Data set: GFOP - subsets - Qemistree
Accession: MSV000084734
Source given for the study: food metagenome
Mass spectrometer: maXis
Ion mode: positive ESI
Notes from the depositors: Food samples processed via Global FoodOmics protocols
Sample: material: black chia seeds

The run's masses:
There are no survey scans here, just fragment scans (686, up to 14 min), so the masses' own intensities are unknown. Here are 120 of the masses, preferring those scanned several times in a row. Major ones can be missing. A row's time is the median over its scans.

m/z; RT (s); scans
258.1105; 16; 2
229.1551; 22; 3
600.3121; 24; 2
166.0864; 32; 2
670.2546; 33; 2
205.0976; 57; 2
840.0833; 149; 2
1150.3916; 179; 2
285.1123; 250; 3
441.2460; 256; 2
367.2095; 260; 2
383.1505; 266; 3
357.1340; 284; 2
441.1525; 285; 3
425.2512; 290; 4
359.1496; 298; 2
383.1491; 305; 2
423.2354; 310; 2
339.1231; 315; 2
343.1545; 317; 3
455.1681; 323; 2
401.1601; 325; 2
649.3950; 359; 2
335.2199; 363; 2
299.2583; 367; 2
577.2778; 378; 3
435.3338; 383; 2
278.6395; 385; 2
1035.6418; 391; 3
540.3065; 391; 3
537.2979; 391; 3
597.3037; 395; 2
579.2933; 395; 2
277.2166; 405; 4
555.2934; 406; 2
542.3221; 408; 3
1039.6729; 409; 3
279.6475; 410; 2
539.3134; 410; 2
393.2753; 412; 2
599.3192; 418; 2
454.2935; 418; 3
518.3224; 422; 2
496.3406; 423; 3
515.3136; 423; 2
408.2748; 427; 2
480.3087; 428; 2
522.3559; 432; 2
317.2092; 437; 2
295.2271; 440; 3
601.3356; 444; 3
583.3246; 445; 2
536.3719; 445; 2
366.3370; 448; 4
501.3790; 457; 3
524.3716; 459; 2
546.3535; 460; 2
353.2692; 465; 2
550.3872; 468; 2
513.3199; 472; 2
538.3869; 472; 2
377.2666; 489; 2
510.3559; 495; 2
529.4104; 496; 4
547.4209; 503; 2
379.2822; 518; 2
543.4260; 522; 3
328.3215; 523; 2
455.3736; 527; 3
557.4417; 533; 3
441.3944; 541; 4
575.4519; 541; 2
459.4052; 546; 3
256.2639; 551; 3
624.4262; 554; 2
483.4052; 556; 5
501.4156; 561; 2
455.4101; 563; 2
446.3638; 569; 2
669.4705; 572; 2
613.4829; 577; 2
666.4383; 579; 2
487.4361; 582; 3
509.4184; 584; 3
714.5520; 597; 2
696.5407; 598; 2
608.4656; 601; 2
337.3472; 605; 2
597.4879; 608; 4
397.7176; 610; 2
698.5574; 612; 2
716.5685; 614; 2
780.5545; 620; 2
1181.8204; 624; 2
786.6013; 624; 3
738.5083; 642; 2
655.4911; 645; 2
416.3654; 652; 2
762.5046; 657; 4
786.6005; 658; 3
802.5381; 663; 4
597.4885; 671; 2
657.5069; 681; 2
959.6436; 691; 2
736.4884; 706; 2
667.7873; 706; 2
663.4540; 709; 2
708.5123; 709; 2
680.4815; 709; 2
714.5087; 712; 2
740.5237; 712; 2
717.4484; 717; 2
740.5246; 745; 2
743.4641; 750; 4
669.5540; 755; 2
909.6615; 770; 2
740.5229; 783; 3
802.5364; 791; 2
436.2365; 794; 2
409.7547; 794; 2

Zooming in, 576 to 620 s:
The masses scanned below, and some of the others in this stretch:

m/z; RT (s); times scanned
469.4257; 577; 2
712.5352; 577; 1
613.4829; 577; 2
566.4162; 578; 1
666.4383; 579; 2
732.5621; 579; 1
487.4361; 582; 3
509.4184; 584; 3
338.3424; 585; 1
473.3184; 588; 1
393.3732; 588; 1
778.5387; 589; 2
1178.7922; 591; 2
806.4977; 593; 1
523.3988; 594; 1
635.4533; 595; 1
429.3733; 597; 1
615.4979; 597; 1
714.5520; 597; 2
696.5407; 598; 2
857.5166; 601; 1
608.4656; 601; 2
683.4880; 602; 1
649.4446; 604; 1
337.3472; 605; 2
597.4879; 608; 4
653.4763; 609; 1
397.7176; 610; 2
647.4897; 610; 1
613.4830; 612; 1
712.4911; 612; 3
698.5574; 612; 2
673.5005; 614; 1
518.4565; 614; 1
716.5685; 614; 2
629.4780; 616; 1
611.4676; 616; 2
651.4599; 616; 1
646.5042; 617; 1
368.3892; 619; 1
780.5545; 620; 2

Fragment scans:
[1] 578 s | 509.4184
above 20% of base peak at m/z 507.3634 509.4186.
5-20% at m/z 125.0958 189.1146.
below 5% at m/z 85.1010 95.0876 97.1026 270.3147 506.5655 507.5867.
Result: The ion is C29H58NaO5+. Another ion of the same compound would help confirm this.

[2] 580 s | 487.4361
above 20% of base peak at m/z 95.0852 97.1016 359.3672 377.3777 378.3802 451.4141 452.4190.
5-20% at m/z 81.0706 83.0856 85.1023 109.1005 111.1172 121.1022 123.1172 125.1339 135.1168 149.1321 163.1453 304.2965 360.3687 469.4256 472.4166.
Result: A weak lead: MG 26:0;O, C29H58O5, [M+H]+.
Peak assignments:
81.0706 C6H9+
83.0856 C6H11+
95.0852 C7H11+
97.1016 C7H13+
109.1005 C8H13+
111.1172 C8H15+
121.1022 C9H13+
123.1172 C9H15+
135.1168 C10H15+
149.1321 C11H17+
359.3672 C26H47+
377.3777 C26H49O+
451.4141 C29H55O3+ loss of 2 H2O
469.4256 C29H57O4+ loss of H2O

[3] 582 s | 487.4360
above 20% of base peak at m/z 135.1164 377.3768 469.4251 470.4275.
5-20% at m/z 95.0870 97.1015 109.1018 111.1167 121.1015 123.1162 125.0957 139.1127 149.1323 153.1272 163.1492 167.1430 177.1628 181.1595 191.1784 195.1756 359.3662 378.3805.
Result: Likely the lipid MG 26:0;O (C29H58O5, [M+H]+).
Peak assignments:
97.1015 C7H13+
109.1018 C8H13+
111.1167 C8H15+
121.1015 C9H13+
123.1162 C9H15+
125.0957 C8H13O+
135.1164 C10H15+
139.1127 C9H15O+
149.1323 C11H17+
153.1272 C10H17O+
163.1492 C12H19+
167.1430 C11H19O+
181.1595 C12H21O+
195.1756 C13H23O+
469.4251 C29H57O4+ loss of H2O

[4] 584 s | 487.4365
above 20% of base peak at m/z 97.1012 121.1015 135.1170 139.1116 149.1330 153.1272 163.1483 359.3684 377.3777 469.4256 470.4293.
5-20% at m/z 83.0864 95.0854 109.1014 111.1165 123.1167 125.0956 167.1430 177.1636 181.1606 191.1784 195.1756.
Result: Likely the lipid MG 26:0;O (C29H58O5, [M+H]+).
Peak assignments:
83.0864 C6H11+
95.0854 C7H11+
97.1012 C7H13+
109.1014 C8H13+
111.1165 C8H15+
121.1015 C9H13+
123.1167 C9H15+
125.0956 C8H13O+
135.1170 C10H15+
139.1116 C9H15O+
149.1330 C11H17+
153.1272 C10H17O+
163.1483 C12H19+
167.1430 C11H19O+
177.1636 C13H21+
359.3684 C26H47+
377.3777 C26H49O+
469.4256 C29H57O4+ loss of H2O

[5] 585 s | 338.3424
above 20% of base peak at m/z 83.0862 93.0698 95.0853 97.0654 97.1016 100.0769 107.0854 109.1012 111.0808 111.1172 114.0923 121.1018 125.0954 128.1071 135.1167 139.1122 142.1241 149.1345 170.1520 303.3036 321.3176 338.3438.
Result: Ion C22H44NO+, likely [M+H]+ of C22H43NO; structure open. Likely class: Fatty Acyls.
Peak assignments:
83.0862 C6H11+
93.0698 C7H9+
95.0853 C7H11+
97.0654 C6H9O+
97.1016 C7H13+
107.0854 C8H11+
109.1012 C8H13+
111.0808 C7H11O+
111.1172 C8H15+
114.0923 C6H12NO+
121.1018 C9H13+
125.0954 C8H13O+
128.1071 C7H14NO+
135.1167 C10H15+
139.1122 C9H15O+ loss of C13H29N
338.3438 C22H44NO+ (precursor)

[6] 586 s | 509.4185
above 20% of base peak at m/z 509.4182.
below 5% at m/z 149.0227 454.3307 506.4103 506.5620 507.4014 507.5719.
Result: Comes out with scan 3, and the two masses fit one molecule, C29H58O5, as [M+H]+ there and [M+Na]+ here. So this ion is probably C29H58NaO5+.

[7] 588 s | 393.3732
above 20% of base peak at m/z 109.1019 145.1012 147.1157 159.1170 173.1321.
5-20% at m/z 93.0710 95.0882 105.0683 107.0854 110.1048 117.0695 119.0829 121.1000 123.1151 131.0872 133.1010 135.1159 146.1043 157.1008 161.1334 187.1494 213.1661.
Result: Tentative composition C26H49O2+. Another ion of the same compound would help confirm this.
Peak assignments:
93.0710 C7H9+
107.0854 C8H11+
109.1019 C8H13+
117.0695 C9H9+
133.1010 C10H13+
145.1012 C11H13+
159.1170 C12H15+
161.1334 C12H17+
173.1321 C13H17+

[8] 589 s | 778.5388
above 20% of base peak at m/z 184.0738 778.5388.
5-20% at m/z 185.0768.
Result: [M+H]+ of PC 36:6, C44H76NO8P (rule-based lipid annotation). Only the total of carbons and double bonds is known.
Peak assignments:
184.0738 C5H15NO4P+
778.5388 C44H77NO8P+ (precursor)

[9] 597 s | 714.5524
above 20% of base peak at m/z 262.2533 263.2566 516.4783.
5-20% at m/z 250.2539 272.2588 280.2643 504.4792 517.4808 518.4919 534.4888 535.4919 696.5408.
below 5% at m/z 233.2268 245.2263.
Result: A weak lead: HexCer 34:2;O3, C40H75NO9, [M+H]+.
Peak assignments:
233.2268 C17H29+
245.2263 C18H29+
250.2539 C17H32N+
262.2533 C18H32N+
272.2588 C16H34NO2+
280.2643 C18H34NO+
504.4792 C33H62NO2+
516.4783 C34H62NO2+ loss of C6H14O7
518.4919 C34H64NO2+ loss of C6H12O7
534.4888 C34H64NO3+ loss of C6H12O6
696.5408 C40H74NO8+ loss of H2O

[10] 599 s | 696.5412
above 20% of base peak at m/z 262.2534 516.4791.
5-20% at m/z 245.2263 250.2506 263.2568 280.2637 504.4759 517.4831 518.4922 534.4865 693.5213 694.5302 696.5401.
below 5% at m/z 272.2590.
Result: Elutes with scan 9, and the two masses fit one molecule, C40H75NO9, as [M+H]+ there and [M+H-H2O]+ here. That would make the ion C40H74NO8+.
Peak assignments:
245.2263 C18H29+
262.2534 C18H32N+
272.2590 C16H34NO2+
280.2637 C18H34NO+
516.4791 C34H62NO2+ loss of C6H12O6
518.4922 C34H64NO2+ loss of C6H10O6
696.5401 C40H74NO8+ (precursor)

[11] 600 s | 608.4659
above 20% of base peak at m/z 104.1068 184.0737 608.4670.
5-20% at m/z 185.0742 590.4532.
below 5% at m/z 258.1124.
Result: [M+H]+ of LPC 24:0, C32H66NO7P (rule-based lipid annotation). The spectrum gives chain length, not branching or attachment site.
Peak assignments:
104.1068 C5H14NO+
184.0737 C5H15NO4P+
590.4532 C32H65NO6P+ loss of H2O
608.4670 C32H67NO7P+ (precursor)

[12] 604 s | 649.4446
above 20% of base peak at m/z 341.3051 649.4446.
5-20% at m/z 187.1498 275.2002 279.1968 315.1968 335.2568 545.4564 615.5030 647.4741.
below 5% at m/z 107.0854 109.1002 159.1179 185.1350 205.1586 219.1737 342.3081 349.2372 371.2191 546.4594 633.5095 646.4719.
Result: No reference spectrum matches. No formula scored well. Fragments with one fitting formula: 107.0854 C8H11+.

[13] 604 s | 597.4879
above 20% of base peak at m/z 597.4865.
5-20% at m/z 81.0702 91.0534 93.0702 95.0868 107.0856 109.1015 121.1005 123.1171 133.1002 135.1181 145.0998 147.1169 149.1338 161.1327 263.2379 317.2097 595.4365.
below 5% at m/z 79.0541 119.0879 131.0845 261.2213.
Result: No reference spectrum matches. No formula scored well. Fragments with one fitting formula: 161.1327 C12H17+, 147.1169 C11H15+, 123.1171 C9H15+, 109.1015 C8H13+, 107.0856 C8H11+, 93.0702 C7H9+, 81.0702 C6H9+, 79.0541 C6H7+.

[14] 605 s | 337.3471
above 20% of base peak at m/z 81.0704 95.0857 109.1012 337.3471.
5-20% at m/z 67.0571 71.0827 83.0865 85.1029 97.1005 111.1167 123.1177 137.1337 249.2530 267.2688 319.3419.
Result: The ion is C23H45O+.
Possible structures for C23H46O2 [M+H-H2O]+ (probability):
6-Hydroxy-4-tricosanone, CCCCCCCCCCCCCCCCCC(O)CC(=O)CCC, p=0.11
CCCCCCCCCCCCCCCCCCCC(=O)CCCO (in silico), p=0.04
other, p=0.85
Peak assignments:
81.0704 C6H9+
83.0865 C6H11+
95.0857 C7H11+
97.1005 C7H13+
109.1012 C8H13+
111.1167 C8H15+
123.1177 C9H15+
267.2688 C18H35O+ loss of C5H10
337.3471 C23H45O+ (precursor)

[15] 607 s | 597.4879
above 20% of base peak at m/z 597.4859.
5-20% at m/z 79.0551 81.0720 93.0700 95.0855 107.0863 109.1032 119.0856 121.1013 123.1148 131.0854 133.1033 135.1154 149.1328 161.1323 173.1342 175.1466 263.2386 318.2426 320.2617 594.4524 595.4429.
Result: Tentative composition C39H65O4+.

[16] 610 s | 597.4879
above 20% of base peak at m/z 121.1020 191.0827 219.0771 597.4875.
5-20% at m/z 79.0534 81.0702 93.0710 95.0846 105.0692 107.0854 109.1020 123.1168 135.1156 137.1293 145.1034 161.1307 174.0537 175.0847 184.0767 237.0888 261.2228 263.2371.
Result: The ion is C39H65O4+. A better scan would help confirm this.

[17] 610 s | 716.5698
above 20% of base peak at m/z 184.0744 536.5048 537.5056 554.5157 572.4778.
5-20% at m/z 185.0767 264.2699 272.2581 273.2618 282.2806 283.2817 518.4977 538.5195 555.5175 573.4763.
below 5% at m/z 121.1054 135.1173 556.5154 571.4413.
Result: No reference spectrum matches. No formula scored well. Neutral losses: C6H10O5 to 554.5157, C6H12O6 to 536.5048.

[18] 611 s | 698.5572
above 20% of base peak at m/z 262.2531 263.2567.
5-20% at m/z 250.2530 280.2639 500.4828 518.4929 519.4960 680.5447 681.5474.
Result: Ion C40H76NO8+, likely [M+H]+ of C40H75NO8; structure open. Likely class: Sphingolipids.
Peak assignments:
250.2530 C17H32N+
262.2531 C18H32N+
280.2639 C18H34NO+
500.4828 C34H62NO+ loss of C6H14O7
518.4929 C34H64NO2+ loss of C6H12O6
680.5447 C40H74NO7+ loss of H2O

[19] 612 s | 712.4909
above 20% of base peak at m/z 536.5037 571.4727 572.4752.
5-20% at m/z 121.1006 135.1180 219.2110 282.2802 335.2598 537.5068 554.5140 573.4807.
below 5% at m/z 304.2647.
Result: Fragments are those of a phosphatidylethanolamine. Mass fits PE 34:4, C39H70NO8P, as [M+H]+.
Peak assignments:
121.1006 C9H13+
135.1180 C10H15+
219.2110 C16H27+
282.2802 C18H36NO+
304.2647 C20H34NO+
536.5037 C34H66NO3+ loss of C5H5O5P
554.5140 C34H68NO4+ loss of C5H3O4P
571.4727 C37H63O4+ loss of C2H8NO4P

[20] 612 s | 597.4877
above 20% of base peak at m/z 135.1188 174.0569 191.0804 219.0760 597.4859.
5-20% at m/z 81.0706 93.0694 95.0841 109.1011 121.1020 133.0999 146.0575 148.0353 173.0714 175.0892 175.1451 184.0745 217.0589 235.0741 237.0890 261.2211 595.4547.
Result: The ion is C39H65O4+. A better scan would help confirm this.

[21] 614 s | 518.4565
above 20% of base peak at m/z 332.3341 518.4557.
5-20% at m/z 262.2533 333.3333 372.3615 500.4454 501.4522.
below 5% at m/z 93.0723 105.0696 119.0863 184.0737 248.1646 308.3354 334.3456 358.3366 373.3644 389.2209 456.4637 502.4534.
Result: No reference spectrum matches. No formula scored well. Neutral losses: H2O to 500.4454. Fragments with one fitting formula: 119.0863 C9H11+, 105.0696 C8H9+.

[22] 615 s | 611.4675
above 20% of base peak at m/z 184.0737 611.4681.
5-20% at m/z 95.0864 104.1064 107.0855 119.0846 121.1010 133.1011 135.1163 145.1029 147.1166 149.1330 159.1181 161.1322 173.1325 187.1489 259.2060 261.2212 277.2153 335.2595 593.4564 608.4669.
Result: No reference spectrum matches. No formula scored well. Neutral losses: H2O to 593.4564. Fragments with one fitting formula: 173.1325 C13H17+, 161.1322 C12H17+, 149.1330 C11H17+, 147.1166 C11H15+, 133.1011 C10H13+, 121.1010 C9H13+, 107.0855 C8H11+.

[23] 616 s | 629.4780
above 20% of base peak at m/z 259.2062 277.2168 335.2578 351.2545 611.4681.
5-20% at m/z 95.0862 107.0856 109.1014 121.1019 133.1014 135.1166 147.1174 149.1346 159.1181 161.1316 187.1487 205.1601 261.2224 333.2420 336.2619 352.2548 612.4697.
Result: The ion is C39H65O6+.
Peak assignments:
95.0862 C7H11+
107.0856 C8H11+
109.1014 C8H13+
121.1019 C9H13+
133.1014 C10H13+
135.1166 C10H15+
147.1174 C11H15+
187.1487 C14H19+
259.2062 C18H27O+
261.2224 C18H29O+
277.2168 C18H29O2+
333.2420 C21H33O3+
335.2578 C21H35O3+
351.2545 C21H35O4+
611.4681 C39H63O5+ loss of H2O

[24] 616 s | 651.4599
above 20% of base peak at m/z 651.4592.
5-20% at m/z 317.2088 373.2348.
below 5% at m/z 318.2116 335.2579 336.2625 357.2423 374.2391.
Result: Ion C39H64NaO6+, likely [M+Na]+ of C39H64O6; structure open.
Peak assignments:
317.2088 C18H30NaO3+
335.2579 C21H35O3+
357.2423 C23H33O3+
373.2348 C21H34NaO4+
651.4592 C39H64NaO6+ (precursor)

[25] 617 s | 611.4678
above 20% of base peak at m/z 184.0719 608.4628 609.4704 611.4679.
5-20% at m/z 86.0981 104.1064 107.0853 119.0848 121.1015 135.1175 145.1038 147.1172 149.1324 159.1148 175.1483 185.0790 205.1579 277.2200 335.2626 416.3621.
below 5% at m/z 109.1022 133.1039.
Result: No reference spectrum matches. No formula scored well. Fragments with one fitting formula: 149.1324 C11H17+, 147.1172 C11H15+, 135.1175 C10H15+, 121.1015 C9H13+, 107.0853 C8H11+.

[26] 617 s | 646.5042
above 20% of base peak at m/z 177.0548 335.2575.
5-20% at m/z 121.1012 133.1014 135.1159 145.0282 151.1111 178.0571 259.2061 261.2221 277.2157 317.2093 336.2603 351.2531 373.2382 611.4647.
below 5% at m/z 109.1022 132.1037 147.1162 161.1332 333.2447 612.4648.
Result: Comes out with scan 24, and the two masses fit one molecule, C39H64O6, as [M+Na]+ there and [M+NH4]+ here. The ion is then C39H68NO6+.
Peak assignments:
109.1022 C8H13+
121.1012 C9H13+
133.1014 C10H13+
145.0282 C9H5O2+
147.1162 C11H15+
151.1111 C10H15O+
161.1332 C12H17+
177.0548 C10H9O3+
259.2061 C18H27O+
261.2221 C18H29O+
277.2157 C18H29O2+
335.2575 C21H35O3+
351.2531 C21H35O4+
373.2382 C23H33O4+
612.4648 C38H62NO5+

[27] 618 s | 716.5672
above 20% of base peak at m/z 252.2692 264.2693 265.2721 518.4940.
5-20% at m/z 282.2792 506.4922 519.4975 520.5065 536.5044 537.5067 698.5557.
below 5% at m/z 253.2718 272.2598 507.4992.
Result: Ion C40H78NO9+, likely [M+H]+ of C40H77NO9; structure open. Likely class: Sphingolipids.
Peak assignments:
252.2692 C17H34N+
264.2693 C18H34N+
272.2598 C16H34NO2+
282.2792 C18H36NO+
506.4922 C33H64NO2+
518.4940 C34H64NO2+ loss of C6H14O7
536.5044 C34H66NO3+ loss of C6H12O6
698.5557 C40H76NO8+ loss of H2O

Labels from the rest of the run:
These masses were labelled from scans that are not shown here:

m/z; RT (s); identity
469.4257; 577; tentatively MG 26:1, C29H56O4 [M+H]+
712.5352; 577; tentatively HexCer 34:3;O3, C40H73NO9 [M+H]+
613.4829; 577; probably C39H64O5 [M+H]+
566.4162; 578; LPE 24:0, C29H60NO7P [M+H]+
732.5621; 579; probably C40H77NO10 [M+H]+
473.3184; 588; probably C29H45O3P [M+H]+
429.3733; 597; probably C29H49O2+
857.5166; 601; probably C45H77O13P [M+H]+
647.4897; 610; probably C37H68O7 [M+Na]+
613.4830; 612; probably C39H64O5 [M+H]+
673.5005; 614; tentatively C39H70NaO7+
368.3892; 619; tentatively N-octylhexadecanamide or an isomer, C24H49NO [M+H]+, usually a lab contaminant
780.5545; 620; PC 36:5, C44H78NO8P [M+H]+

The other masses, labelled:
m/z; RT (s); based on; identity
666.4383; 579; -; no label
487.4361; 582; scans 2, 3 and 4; likely MG 26:0;O, C29H58O5 [M+H]+
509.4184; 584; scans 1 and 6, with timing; probably [M+Na]+ of the molecule that gives 487.4361 (likely MG 26:0;O)
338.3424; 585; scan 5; probably C22H43NO [M+H]+
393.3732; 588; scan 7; tentatively C26H49O2+
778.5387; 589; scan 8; PC 36:6, C44H76NO8P [M+H]+
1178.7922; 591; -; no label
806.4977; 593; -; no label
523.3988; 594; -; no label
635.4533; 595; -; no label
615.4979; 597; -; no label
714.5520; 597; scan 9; tentatively HexCer 34:2;O3, C40H75NO9 [M+H]+
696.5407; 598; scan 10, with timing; probably [M+H-H2O]+ of the molecule that gives 714.5520 (tentatively HexCer 34:2;O3)
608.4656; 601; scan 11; LPC 24:0, C32H66NO7P [M+H]+
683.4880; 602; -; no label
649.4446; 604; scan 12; no label
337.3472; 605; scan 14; C23H45O+
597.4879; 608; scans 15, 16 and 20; tentatively C39H65O4+
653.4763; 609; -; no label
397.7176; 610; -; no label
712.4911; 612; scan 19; PE 34:4, C39H70NO8P [M+H]+
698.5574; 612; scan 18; probably C40H75NO8 [M+H]+
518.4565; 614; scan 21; no label
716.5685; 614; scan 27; probably C40H77NO9 [M+H]+
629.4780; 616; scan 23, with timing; probably [M+H]+ of the molecule that gives 651.4599 (C39H64O6)
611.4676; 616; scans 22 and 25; no label
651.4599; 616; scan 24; probably C39H64O6 [M+Na]+
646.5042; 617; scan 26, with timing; probably [M+NH4]+ of the molecule that gives 651.4599 (C39H64O6)

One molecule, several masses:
- At 582 s, 2 masses probably come from one molecule, likely MG 26:0;O (C29H58O5): 487.4361 [M+H]+ and 509.4184 [M+Na]+.
- At 597 s, 2 masses probably come from one molecule, tentatively HexCer 34:2;O3 (C40H75NO9): 714.5520 [M+H]+ and 696.5407 [M+H-H2O]+.
- At 616 s, 3 masses probably come from one molecule, C39H64O6: 651.4599 [M+Na]+, 629.4780 [M+H]+ and 646.5042 [M+NH4]+.